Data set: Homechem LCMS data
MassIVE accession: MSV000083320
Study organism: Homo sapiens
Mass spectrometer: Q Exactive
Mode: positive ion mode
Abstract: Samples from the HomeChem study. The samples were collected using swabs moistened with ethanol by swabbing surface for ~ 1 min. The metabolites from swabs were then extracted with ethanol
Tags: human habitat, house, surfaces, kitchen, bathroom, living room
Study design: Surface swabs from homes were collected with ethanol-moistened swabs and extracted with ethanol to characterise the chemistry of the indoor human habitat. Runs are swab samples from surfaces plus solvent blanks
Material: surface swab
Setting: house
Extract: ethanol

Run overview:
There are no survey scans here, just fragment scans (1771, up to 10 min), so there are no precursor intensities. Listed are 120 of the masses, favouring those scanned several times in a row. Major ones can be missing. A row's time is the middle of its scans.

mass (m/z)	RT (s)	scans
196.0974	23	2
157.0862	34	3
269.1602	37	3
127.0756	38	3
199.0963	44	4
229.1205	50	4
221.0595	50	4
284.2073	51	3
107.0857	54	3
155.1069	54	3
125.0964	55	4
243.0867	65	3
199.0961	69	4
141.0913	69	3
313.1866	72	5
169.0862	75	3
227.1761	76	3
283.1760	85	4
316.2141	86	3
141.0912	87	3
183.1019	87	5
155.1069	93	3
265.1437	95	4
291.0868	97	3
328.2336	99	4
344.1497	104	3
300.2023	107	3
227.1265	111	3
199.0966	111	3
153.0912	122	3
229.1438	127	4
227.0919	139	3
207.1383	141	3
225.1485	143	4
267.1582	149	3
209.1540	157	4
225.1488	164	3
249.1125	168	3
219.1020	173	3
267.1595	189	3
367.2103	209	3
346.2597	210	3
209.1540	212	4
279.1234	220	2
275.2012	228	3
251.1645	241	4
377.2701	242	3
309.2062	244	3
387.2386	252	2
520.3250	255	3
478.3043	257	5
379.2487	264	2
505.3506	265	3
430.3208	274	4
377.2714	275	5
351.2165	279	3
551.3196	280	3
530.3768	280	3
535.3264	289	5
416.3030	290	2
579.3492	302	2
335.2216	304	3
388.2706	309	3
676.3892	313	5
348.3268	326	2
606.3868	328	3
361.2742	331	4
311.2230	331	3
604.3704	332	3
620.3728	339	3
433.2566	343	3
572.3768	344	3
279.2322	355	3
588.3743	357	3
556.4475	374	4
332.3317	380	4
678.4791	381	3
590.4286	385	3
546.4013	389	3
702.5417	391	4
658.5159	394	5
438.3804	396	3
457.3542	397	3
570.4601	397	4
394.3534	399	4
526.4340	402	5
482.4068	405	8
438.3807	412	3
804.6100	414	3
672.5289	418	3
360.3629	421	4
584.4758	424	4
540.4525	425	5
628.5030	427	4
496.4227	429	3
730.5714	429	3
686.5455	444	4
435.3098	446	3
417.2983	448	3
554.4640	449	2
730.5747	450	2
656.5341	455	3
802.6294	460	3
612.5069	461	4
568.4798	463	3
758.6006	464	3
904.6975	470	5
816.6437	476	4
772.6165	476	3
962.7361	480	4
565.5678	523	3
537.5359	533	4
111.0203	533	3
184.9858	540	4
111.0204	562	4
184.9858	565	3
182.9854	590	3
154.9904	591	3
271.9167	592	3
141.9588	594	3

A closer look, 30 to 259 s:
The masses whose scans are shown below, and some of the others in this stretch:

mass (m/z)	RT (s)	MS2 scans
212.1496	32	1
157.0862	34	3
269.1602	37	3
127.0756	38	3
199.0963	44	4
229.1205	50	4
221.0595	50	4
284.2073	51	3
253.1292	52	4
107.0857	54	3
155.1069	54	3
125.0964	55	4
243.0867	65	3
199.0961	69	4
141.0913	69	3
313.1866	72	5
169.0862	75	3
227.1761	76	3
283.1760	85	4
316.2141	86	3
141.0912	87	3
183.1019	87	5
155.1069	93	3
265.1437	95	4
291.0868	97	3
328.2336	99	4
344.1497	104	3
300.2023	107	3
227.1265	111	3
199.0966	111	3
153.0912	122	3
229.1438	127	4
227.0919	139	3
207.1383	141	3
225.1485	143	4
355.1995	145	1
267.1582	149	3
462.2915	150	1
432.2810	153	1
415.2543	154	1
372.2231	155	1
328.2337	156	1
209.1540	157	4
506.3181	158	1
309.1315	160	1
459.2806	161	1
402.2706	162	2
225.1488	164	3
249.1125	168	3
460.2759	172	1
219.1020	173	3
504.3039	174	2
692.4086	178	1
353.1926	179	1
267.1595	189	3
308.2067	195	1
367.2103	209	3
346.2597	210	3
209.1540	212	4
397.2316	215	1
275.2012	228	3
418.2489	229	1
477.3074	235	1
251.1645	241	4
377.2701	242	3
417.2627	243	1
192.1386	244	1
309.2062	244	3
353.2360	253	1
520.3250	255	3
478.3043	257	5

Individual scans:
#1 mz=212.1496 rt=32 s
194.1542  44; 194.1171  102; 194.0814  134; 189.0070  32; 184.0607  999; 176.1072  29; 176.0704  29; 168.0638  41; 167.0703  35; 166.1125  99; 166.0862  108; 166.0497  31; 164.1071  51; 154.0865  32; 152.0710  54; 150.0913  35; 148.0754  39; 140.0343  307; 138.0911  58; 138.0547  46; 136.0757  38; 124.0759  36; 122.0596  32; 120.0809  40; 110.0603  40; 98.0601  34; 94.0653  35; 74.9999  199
Unassigned.

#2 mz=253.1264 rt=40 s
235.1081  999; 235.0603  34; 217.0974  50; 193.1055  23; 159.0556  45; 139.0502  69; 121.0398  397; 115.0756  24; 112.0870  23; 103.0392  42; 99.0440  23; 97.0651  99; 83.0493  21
Small ions: 97.0651 C6H9O+.

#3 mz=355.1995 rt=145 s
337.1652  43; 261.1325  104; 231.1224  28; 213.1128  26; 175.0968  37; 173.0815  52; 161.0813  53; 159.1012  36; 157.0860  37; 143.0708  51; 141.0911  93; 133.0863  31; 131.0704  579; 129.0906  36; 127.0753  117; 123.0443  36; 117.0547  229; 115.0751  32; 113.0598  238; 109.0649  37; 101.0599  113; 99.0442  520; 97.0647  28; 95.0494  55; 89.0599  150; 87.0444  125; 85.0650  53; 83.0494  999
Small ions: 161.0813 C7H13O4+, 143.0708 C7H11O3+, 141.0911 C8H13O2+, 131.0704 C6H11O3+, 127.0753 C7H11O2+, 117.0547 C5H9O3+, 113.0598 C6H9O2+, 101.0599 C5H9O2+, 99.0442 C5H7O2+, 95.0494 C6H7O+, 89.0599 C4H9O2+, 87.0444 C4H7O2+, 85.0650 C5H9O+, 83.0494 C5H7O+.

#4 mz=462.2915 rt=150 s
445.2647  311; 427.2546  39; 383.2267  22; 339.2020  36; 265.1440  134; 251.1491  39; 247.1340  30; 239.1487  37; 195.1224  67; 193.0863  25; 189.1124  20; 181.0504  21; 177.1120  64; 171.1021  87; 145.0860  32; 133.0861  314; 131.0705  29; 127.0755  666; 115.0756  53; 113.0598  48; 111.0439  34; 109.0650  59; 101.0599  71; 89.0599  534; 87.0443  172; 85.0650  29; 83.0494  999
Likely formula C19H40O11 ([M+NH4]+, ion C19H44NO11+).
Fragment ions: 83.0494: C5H7O+ | 87.0443: C4H7O2+ | 89.0599: C4H9O2+ | 101.0599: C5H9O2+ | 109.0650: C7H9O+ | 113.0598: C6H9O2+ | 115.0756: C6H11O2+ | 127.0755: C7H11O2+ | 133.0861: C6H13O3+ | 171.1021: C9H15O3+ | 177.1120: C8H17O4+ | 195.1224: C8H19O5+ | 445.2647: C19H41O11+ (NH3 lost)

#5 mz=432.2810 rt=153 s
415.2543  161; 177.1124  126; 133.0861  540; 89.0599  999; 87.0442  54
Likely Nonaethylene glycol, OCCOCCOCCOCCOCCOCCOCCOCCOCCO (C18H38O10, [M+NH4]+).
Fragment ions: 87.0442: C4H7O2+ | 89.0599: C4H9O2+ (*CCOCCO) | 133.0861: C6H13O3+ (*CCOCCOCCO) | 177.1124: C8H17O4+ (*CCOCCOCCOCCO) | 415.2543: C18H39O10+ (NH3 lost)
Chance of each structure for C18H38O10 [M+NH4]+: Nonaethylene glycol, OCCOCCOCCOCCOCCOCCOCCOCCOCCO: 0.88 | something else: 0.12

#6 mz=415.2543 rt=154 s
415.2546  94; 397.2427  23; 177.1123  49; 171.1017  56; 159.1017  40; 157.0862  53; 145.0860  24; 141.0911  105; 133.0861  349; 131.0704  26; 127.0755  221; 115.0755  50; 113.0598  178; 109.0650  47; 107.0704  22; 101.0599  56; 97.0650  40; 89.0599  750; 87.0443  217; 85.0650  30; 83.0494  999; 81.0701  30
Appears at about the same time as scan 5, and the two masses fit one molecule, C18H38O10, as [M+NH4]+ there and [M+H]+ here. So this ion is probably C18H39O10+.
Fragment ions: 83.0494: C5H7O+ | 87.0443: C4H7O2+ | 89.0599: C4H9O2+ | 97.0650: C6H9O+ | 101.0599: C5H9O2+ | 109.0650: C7H9O+ | 113.0598: C6H9O2+ | 115.0755: C6H11O2+ | 127.0755: C7H11O2+ | 133.0861: C6H13O3+ | 141.0911: C8H13O2+ | 157.0862: C8H13O3+ | 159.1017: C8H15O3+ | 171.1017: C9H15O3+ | 177.1123: C8H17O4+ | 415.2546: C18H39O10+ (precursor)

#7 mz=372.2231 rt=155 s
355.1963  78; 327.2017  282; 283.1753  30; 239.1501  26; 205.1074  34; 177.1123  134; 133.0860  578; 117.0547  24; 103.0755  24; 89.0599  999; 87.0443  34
Likely formula C15H30O9 ([M+NH4]+, ion C15H34NO9+).
Fragment ions: 89.0599: C4H9O2+ | 133.0860: C6H13O3+ | 177.1123: C8H17O4+ | 327.2017: C14H31O8+ (CH3NO lost) | 355.1963: C15H31O9+ (NH3 lost)
Chance of each structure for C15H30O9 [M+NH4]+: O=C(O)CCOCCOCCOCCOCCOCCOCCO: 0.43 | COC(=O)COCCOCCOCCOCCOCCOCCO: 0.09 | something else: 0.48

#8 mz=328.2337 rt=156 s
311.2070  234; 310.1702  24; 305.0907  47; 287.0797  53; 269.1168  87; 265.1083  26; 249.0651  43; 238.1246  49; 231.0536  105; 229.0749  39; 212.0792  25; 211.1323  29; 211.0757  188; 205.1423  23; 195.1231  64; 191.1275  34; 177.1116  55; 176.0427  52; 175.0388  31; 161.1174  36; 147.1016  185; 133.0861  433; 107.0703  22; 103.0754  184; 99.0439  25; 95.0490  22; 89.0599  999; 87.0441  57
Likely formula C14H30O7 ([M+NH4]+, ion C14H34NO7+). Class: Organooxygen compounds.
Fragment ions: 87.0441: C4H7O2+ | 89.0599: C4H9O2+ | 103.0754: C5H11O2+ | 133.0861: C6H13O3+ | 147.1016: C7H15O3+ | 177.1116: C8H17O4+ | 195.1231: C8H19O5+ | 311.2070: C14H31O7+ (NH3 lost)
Chance of each structure for C14H30O7 [M+NH4]+: OCCCOCCOCCOCCOCCOCCCO: 0.10 | OCCCOCCCOCCOCCOCCOCCO (in silico): 0.05 | CC(O)COC(C)COCCOCCOCCOCCO (in silico): 0.04 | something else: 0.81

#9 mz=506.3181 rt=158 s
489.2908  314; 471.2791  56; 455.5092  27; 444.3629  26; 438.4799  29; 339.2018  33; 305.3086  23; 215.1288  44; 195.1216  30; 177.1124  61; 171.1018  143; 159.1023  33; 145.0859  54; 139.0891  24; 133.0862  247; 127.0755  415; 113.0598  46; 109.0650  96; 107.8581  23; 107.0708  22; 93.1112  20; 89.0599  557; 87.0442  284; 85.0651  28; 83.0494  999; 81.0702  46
Likely formula C21H44O12 ([M+NH4]+, ion C21H48NO12+).
Fragment ions: 81.0702: C6H9+ | 83.0494: C5H7O+ | 87.0442: C4H7O2+ | 89.0599: C4H9O2+ | 109.0650: C7H9O+ | 113.0598: C6H9O2+ | 127.0755: C7H11O2+ | 133.0862: C6H13O3+ | 145.0859: C7H13O3+ | 171.1018: C9H15O3+ | 177.1124: C8H17O4+ | 215.1288: C11H19O4+ | 471.2791: C21H43O11+ (H2O + NH3 lost) | 489.2908: C21H45O12+ (NH3 lost)
Chance of each structure for C21H44O12 [M+NH4]+: OCCOCCOCC(COCCOCCO)(COCCOCCO)COCCOCCO: 0.11 | OCCOCCOCCOCCOCC(O)CC(O)COCCOCCOCCOCCO (in silico): 0.05 | something else: 0.84

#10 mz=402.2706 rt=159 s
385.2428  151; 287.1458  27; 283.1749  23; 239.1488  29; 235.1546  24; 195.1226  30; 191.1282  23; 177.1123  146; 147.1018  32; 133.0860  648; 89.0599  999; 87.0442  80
Likely formula C17H36O9 ([M+NH4]+, ion C17H40NO9+). Class: Organooxygen compounds.
Fragment ions: 87.0442: C4H7O2+ | 89.0599: C4H9O2+ | 133.0860: C6H13O3+ | 177.1123: C8H17O4+ | 385.2428: C17H37O9+ (NH3 lost)
Chance of each structure for C17H36O9 [M+NH4]+: COCCOCCOCCOCCOCCOCCOCCOCCO: 0.23 | OCCOCCOCCOCCCOCCOCCOCCOCCO (in silico): 0.06 | OCCOCCOCCCOCCOCCOCCOCCOCCO (in silico): 0.03 | something else: 0.68

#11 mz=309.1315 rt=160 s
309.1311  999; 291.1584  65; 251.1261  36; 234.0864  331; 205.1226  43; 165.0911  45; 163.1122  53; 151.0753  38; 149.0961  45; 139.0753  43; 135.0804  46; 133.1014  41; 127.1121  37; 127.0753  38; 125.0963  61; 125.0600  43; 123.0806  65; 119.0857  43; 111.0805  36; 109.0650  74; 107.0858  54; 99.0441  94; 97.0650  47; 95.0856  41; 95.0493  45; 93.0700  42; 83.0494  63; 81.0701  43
Likely formula C14H22O6 ([M+Na]+, ion C14H22NaO6+).
Fragment ions: 81.0701: C6H9+ | 83.0494: C5H7O+ | 93.0700: C7H9+ | 95.0493: C6H7O+ | 95.0856: C7H11+ | 97.0650: C6H9O+ | 99.0441: C5H7O2+ | 107.0858: C8H11+ | 109.0650: C7H9O+ | 111.0805: C7H11O+ | 119.0857: C9H11+ | 123.0806: C8H11O+ | 125.0600: C7H9O2+ | 125.0963: C8H13O+ | 127.0753: C7H11O2+ | 127.1121: C8H15O+ | 133.1014: C10H13+ | 135.0804: C9H11O+ | 139.0753: C8H11O2+ | 149.0961: C10H13O+ | 151.0753: C9H11O2+ | 163.1122: C11H15O+ | 165.0911: C10H13O2+ | 205.1226: C13H17O2+ | 234.0864: C11H15NaO4+• | 251.1261: C12H20NaO4+ (C2H2O2 lost) | 309.1311: C14H22NaO6+ (precursor)
Chance of each structure for C14H22O6 [M+Na]+: COc1cc(CCCO)cc(OC)c1OC(CO)CO: 0.52 | something else: 0.48

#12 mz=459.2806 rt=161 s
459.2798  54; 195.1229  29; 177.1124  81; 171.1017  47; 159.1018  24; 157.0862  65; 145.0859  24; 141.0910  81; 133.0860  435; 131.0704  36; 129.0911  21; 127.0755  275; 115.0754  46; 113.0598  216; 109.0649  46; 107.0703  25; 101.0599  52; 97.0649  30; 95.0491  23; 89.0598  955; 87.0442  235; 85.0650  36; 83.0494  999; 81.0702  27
The ion is C20H43O11+.
Fragment ions: 83.0494: C5H7O+ | 87.0442: C4H7O2+ | 89.0598: C4H9O2+ | 101.0599: C5H9O2+ | 109.0649: C7H9O+ | 113.0598: C6H9O2+ | 115.0754: C6H11O2+ | 127.0755: C7H11O2+ | 133.0860: C6H13O3+ | 141.0910: C8H13O2+ | 157.0862: C8H13O3+ | 171.1017: C9H15O3+ | 177.1124: C8H17O4+ | 459.2798: C20H43O11+ (precursor)

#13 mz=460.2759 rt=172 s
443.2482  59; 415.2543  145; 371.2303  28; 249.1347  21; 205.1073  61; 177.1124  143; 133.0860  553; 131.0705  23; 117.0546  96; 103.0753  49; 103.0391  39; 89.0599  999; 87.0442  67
Likely formula C19H38O11 ([M+NH4]+, ion C19H42NO11+).
Fragment ions: 87.0442: C4H7O2+ | 89.0599: C4H9O2+ | 103.0753: C5H11O2+ | 117.0546: C5H9O3+ | 133.0860: C6H13O3+ | 177.1124: C8H17O4+ | 205.1073: C9H17O5+ | 415.2543: C18H39O10+ (CH3NO lost) | 443.2482: C19H39O11+ (NH3 lost)
Chance of each structure for C19H38O11 [M+NH4]+: O=COCCOCCOCCOCCOCCOCCOCCOCCOCCO (in silico): 0.18 | O=C(O)CCOCCOCCOCCOCCOCCOCCOCCOCCO: 0.12 | something else: 0.70

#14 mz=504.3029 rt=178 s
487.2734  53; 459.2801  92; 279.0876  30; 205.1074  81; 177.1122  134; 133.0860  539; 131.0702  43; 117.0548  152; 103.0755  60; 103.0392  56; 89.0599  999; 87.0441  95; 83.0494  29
Likely formula C21H42O12 ([M+NH4]+, ion C21H46NO12+).
Fragment ions: 87.0441: C4H7O2+ | 89.0599: C4H9O2+ | 103.0392: C4H7O3+ | 103.0755: C5H11O2+ | 117.0548: C5H9O3+ | 131.0702: C6H11O3+ | 133.0860: C6H13O3+ | 177.1122: C8H17O4+ | 205.1074: C9H17O5+ | 459.2801: C20H43O11+ (CH3NO lost)
Chance of each structure for C21H42O12 [M+NH4]+: O=C(O)CCOCCOCCOCCOCCOCCOCCOCCOCCOCCO: 0.15 | COC(=O)COCCOCCOCCOCCOCCOCCOCCOCCOCCO: 0.07 | something else: 0.78

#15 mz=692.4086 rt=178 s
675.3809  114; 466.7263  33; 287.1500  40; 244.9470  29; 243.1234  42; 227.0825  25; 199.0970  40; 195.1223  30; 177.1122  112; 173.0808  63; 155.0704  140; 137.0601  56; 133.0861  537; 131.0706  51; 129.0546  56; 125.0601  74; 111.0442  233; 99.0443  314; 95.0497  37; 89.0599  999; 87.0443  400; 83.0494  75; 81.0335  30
Likely formula C30H58O16 ([M+NH4]+, ion C30H62NO16+).
Fragment ions: 83.0494: C5H7O+ | 87.0443: C4H7O2+ | 89.0599: C4H9O2+ | 99.0443: C5H7O2+ | 111.0442: C6H7O2+ | 125.0601: C7H9O2+ | 129.0546: C6H9O3+ | 131.0706: C6H11O3+ | 133.0861: C6H13O3+ | 137.0601: C8H9O2+ | 155.0704: C8H11O3+ | 173.0808: C8H13O4+ | 177.1122: C8H17O4+ | 199.0970: C10H15O4+ | 243.1234: C12H19O5+ | 287.1500: C14H23O6+ | 675.3809: C30H59O16+ (NH3 lost)

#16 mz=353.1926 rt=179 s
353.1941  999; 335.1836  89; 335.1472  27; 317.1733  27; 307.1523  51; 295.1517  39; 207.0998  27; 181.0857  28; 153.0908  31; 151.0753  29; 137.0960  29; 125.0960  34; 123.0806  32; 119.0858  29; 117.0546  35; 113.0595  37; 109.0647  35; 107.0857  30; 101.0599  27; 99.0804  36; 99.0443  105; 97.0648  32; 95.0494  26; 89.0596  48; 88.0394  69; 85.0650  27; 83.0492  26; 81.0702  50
Likely formula C14H25NO8 ([M+NH4]+, ion C14H29N2O8+). Another ion of the same compound would help confirm this.
Fragment ions: 81.0702: C6H9+ | 83.0492: C5H7O+ | 85.0650: C5H9O+ | 88.0394: C3H6NO2+ | 89.0596: C4H9O2+ | 95.0494: C6H7O+ | 97.0648: C6H9O+ | 99.0443: C5H7O2+ | 99.0804: C6H11O+ | 101.0599: C5H9O2+ | 107.0857: C8H11+ | 109.0647: C7H9O+ | 113.0595: C6H9O2+ | 117.0546: C5H9O3+ | 119.0858: C9H11+ | 123.0806: C8H11O+ | 125.0960: C8H13O+ | 137.0960: C9H13O+ | 151.0753: C9H11O2+ | 153.0908: C9H13O2+ | 181.0857: C10H13O3+ | 353.1941: C14H29N2O8+ (precursor)

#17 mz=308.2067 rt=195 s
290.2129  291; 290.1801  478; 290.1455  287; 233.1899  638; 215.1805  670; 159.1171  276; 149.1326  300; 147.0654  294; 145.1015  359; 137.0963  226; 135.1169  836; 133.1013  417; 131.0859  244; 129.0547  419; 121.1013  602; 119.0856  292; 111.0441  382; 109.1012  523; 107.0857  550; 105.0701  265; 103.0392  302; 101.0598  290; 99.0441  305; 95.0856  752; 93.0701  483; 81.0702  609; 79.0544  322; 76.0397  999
Tentative formulas, best first: C14H30NO6+, score 0.55. Assuming C14H30NO6+: fragments: 159.1171 C12H15+, 149.1326 C11H17+, 147.0654 C6H11O4+, 145.1015 C11H13+, 137.0963 C9H13O+, 135.1169 C10H15+, 133.1013 C10H13+, 131.0859 C10H11+, 129.0547 C6H9O3+, 121.1013 C9H13+, 119.0856 C9H11+, 111.0441 C6H7O2+, 109.1012 C8H13+, 107.0857 C8H11+, 105.0701 C8H9+, 103.0392 C4H7O3+, 101.0598 C5H9O2+, 99.0441 C5H7O2+, 95.0856 C7H11+, 93.0701 C7H9+, 81.0702 C6H9+, 79.0544 C6H7+.

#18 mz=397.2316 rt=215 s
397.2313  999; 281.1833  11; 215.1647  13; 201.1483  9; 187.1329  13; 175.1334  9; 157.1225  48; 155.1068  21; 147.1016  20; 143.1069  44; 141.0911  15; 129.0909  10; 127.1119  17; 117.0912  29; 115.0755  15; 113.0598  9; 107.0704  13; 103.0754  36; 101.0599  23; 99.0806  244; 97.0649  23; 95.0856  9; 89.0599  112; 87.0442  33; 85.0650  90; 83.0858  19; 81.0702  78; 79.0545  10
Likely formula C18H34N2O6 ([M+Na]+, ion C18H34N2NaO6+). Another ion of the same compound would help confirm this.
Fragment ions: 81.0702: C6H9+ | 83.0858: C6H11+ | 85.0650: C5H9O+ | 87.0442: C4H7O2+ | 89.0599: C4H9O2+ | 97.0649: C6H9O+ | 99.0806: C6H11O+ | 101.0599: C5H9O2+ | 103.0754: C5H11O2+ | 107.0704: C4H11O3+ | 115.0755: C6H11O2+ | 117.0912: C6H13O2+ | 127.1119: C8H15O+ | 129.0909: C7H13O2+ | 141.0911: C8H13O2+ | 143.1069: C8H15O2+ | 147.1016: C7H15O3+ | 155.1068: C9H15O2+ | 157.1225: C9H17O2+ | 187.1329: C10H19O3+ | 215.1647: C12H23O3+ | 281.1833: C13H26N2NaO3+ | 397.2313: C18H34N2NaO6+ (precursor)

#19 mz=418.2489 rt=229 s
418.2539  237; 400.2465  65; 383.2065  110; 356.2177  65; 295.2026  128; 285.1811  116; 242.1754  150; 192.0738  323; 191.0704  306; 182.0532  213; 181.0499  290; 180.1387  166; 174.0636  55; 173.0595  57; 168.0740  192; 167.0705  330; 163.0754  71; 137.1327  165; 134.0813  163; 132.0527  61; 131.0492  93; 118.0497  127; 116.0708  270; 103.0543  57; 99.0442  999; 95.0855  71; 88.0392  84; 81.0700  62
Small ions: 137.1327 C10H17+, 134.0813 C5H12NO3+, 118.0497 C4H8NO3+, 116.0708 C5H10NO2+, 103.0543 C8H7+, 99.0442 C5H7O2+, 95.0855 C7H11+, 88.0392 C3H6NO2+, 81.0700 C6H9+.

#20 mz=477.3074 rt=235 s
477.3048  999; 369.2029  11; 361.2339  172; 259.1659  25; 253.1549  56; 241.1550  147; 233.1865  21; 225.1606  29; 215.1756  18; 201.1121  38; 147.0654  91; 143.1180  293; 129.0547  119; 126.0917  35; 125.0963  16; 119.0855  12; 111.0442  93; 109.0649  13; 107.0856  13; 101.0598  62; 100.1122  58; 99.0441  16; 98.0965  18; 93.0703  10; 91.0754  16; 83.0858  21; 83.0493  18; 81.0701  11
Small ions: 147.0654 C6H11O4+, 143.1180 C7H15N2O+, 129.0547 C6H9O3+, 126.0917 C7H12NO+, 125.0963 C8H13O+, 111.0442 C6H7O2+, 101.0598 C5H9O2+, 100.1122 C6H14N+, 99.0441 C5H7O2+, 98.0965 C6H12N+, 91.0754 C4H11O2+, 83.0858 C6H11+, 83.0493 C5H7O+.

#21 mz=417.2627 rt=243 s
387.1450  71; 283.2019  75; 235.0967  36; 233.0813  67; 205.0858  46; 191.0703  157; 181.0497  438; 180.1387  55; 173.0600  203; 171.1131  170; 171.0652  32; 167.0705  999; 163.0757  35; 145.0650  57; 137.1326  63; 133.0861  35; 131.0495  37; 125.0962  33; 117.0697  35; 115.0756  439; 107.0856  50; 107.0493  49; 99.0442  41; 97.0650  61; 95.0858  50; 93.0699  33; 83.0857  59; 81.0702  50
Tentative composition C23H38NaO5+. Another ion of the same compound would help confirm this.
Fragment ions: 81.0702: C6H9+ | 83.0857: C6H11+ | 95.0858: C7H11+ | 97.0650: C6H9O+ | 99.0442: C5H7O2+ | 107.0493: C7H7O+ | 107.0856: C8H11+ | 115.0756: C6H11O2+ | 137.1326: C10H17+ | 145.0650: C10H9O+ | 167.0705: C9H11O3+ | 173.0600: C11H9O2+ | 181.0497: C9H9O4+ | 191.0703: C11H11O3+ | 205.0858: C12H13O3+

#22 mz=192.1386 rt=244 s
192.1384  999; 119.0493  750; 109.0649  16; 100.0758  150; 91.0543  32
Tentatively DEET, CCN(CC)C(=O)c1cccc(C)c1 (C12H17NO, [M+H]+).
Fragment ions: 91.0543: C7H7+ | 100.0758: C5H10NO+ (C7H8 lost) | 119.0493: C8H7O+ (C4H11N lost) | 192.1384: C12H18NO+ (precursor)
Chance of each structure for C12H17NO [M+H]+: DEET, CCN(CC)C(=O)c1cccc(C)c1: 0.52 | something else: 0.48

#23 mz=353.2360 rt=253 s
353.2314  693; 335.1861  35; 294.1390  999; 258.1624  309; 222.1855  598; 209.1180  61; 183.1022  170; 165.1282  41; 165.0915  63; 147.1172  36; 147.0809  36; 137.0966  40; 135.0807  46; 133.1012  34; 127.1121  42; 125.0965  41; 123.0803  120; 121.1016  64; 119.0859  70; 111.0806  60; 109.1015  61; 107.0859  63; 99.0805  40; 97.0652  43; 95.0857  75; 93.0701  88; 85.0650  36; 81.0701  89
Small ions: 123.0803 C8H11O+, 121.1016 C9H13+, 119.0859 C9H11+, 111.0806 C7H11O+, 109.1015 C8H13+, 107.0859 C8H11+, 95.0857 C7H11+, 93.0701 C7H9+, 81.0701 C6H9+.

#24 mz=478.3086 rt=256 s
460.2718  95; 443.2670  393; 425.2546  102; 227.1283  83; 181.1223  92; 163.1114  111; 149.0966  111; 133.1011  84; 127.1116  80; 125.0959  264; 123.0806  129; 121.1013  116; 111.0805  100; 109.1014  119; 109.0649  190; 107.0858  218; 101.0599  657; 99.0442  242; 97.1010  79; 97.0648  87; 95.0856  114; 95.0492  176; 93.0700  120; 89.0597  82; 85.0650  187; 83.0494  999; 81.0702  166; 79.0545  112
Small ions: 149.0966 C10H13O+, 133.1011 C10H13+, 127.1116 C8H15O+, 125.0959 C8H13O+, 123.0806 C8H11O+, 121.1013 C9H13+, 111.0805 C7H11O+, 109.1014 C8H13+, 109.0649 C7H9O+, 107.0858 C8H11+, 101.0599 C5H9O2+, 99.0442 C5H7O2+, 97.1010 C7H13+, 97.0648 C6H9O+, 95.0856 C7H11+, 95.0492 C6H7O+, 93.0700 C7H9+, 89.0597 C4H9O2+, 85.0650 C5H9O+, 83.0494 C5H7O+, 81.0702 C6H9+, 79.0545 C6H7+.

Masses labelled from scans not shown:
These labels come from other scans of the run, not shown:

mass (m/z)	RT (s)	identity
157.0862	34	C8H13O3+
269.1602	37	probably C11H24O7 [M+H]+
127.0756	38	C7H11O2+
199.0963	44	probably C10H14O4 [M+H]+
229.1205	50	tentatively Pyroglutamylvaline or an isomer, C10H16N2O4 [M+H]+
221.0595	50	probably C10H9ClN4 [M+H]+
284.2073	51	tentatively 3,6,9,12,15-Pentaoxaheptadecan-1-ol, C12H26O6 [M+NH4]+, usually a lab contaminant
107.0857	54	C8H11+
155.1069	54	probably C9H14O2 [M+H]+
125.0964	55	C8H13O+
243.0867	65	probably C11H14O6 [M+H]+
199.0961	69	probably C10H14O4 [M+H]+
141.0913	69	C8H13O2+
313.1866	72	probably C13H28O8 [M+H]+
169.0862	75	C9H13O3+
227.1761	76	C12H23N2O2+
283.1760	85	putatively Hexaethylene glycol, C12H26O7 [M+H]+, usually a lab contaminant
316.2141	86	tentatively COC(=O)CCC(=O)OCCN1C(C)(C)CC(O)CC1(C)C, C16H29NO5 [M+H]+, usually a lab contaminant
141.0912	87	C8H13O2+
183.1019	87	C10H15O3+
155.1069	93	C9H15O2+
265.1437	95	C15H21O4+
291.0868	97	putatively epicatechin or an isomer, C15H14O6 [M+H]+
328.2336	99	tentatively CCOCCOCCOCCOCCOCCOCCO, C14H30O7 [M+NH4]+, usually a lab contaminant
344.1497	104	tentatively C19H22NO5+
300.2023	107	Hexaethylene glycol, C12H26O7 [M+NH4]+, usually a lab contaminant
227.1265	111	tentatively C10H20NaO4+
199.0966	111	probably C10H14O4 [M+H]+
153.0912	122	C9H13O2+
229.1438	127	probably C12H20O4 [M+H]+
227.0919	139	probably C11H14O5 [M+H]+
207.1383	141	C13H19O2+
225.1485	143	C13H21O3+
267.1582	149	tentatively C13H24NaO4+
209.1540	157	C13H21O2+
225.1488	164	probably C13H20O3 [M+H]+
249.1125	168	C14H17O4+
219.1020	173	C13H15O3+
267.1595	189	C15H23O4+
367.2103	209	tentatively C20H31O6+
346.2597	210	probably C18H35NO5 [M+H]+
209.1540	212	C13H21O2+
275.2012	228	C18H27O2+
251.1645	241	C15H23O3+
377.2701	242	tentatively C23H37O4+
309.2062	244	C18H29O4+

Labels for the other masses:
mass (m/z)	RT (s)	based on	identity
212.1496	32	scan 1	unassigned
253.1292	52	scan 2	unassigned
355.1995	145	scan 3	unassigned
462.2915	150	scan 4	probably C19H40O11 [M+NH4]+
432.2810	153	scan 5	likely Nonaethylene glycol, C18H38O10 [M+NH4]+, usually a lab contaminant
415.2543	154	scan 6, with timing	probably [M+H]+ of the molecule that gives 432.2810 (likely Nonaethylene glycol), usually a lab contaminant
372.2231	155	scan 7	probably C15H30O9 [M+NH4]+
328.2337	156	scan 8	probably C14H30O7 [M+NH4]+
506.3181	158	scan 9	probably C21H44O12 [M+NH4]+
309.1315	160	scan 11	probably C14H22O6 [M+Na]+
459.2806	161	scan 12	C20H43O11+, in a PEG-type series, so probably a contaminant
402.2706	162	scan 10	probably C17H36O9 [M+NH4]+, in a PEG-type series, so probably a contaminant
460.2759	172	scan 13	probably C19H38O11 [M+NH4]+
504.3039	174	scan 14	probably C21H42O12 [M+NH4]+
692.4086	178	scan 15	probably C30H58O16 [M+NH4]+
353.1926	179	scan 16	probably C14H25NO8 [M+NH4]+
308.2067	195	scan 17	unassigned
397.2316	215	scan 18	probably C18H34N2O6 [M+Na]+
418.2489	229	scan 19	unassigned
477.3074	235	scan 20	unassigned
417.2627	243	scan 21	tentatively C23H38NaO5+
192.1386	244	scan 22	tentatively DEET, C12H17NO [M+H]+
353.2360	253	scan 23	unassigned
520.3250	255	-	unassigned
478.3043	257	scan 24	unassigned

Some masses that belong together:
- At 153 s, 2 masses probably come from one molecule, likely Nonaethylene glycol (C18H38O10), usually a lab contaminant: 432.2810 [M+NH4]+ and 415.2543 [M+H]+.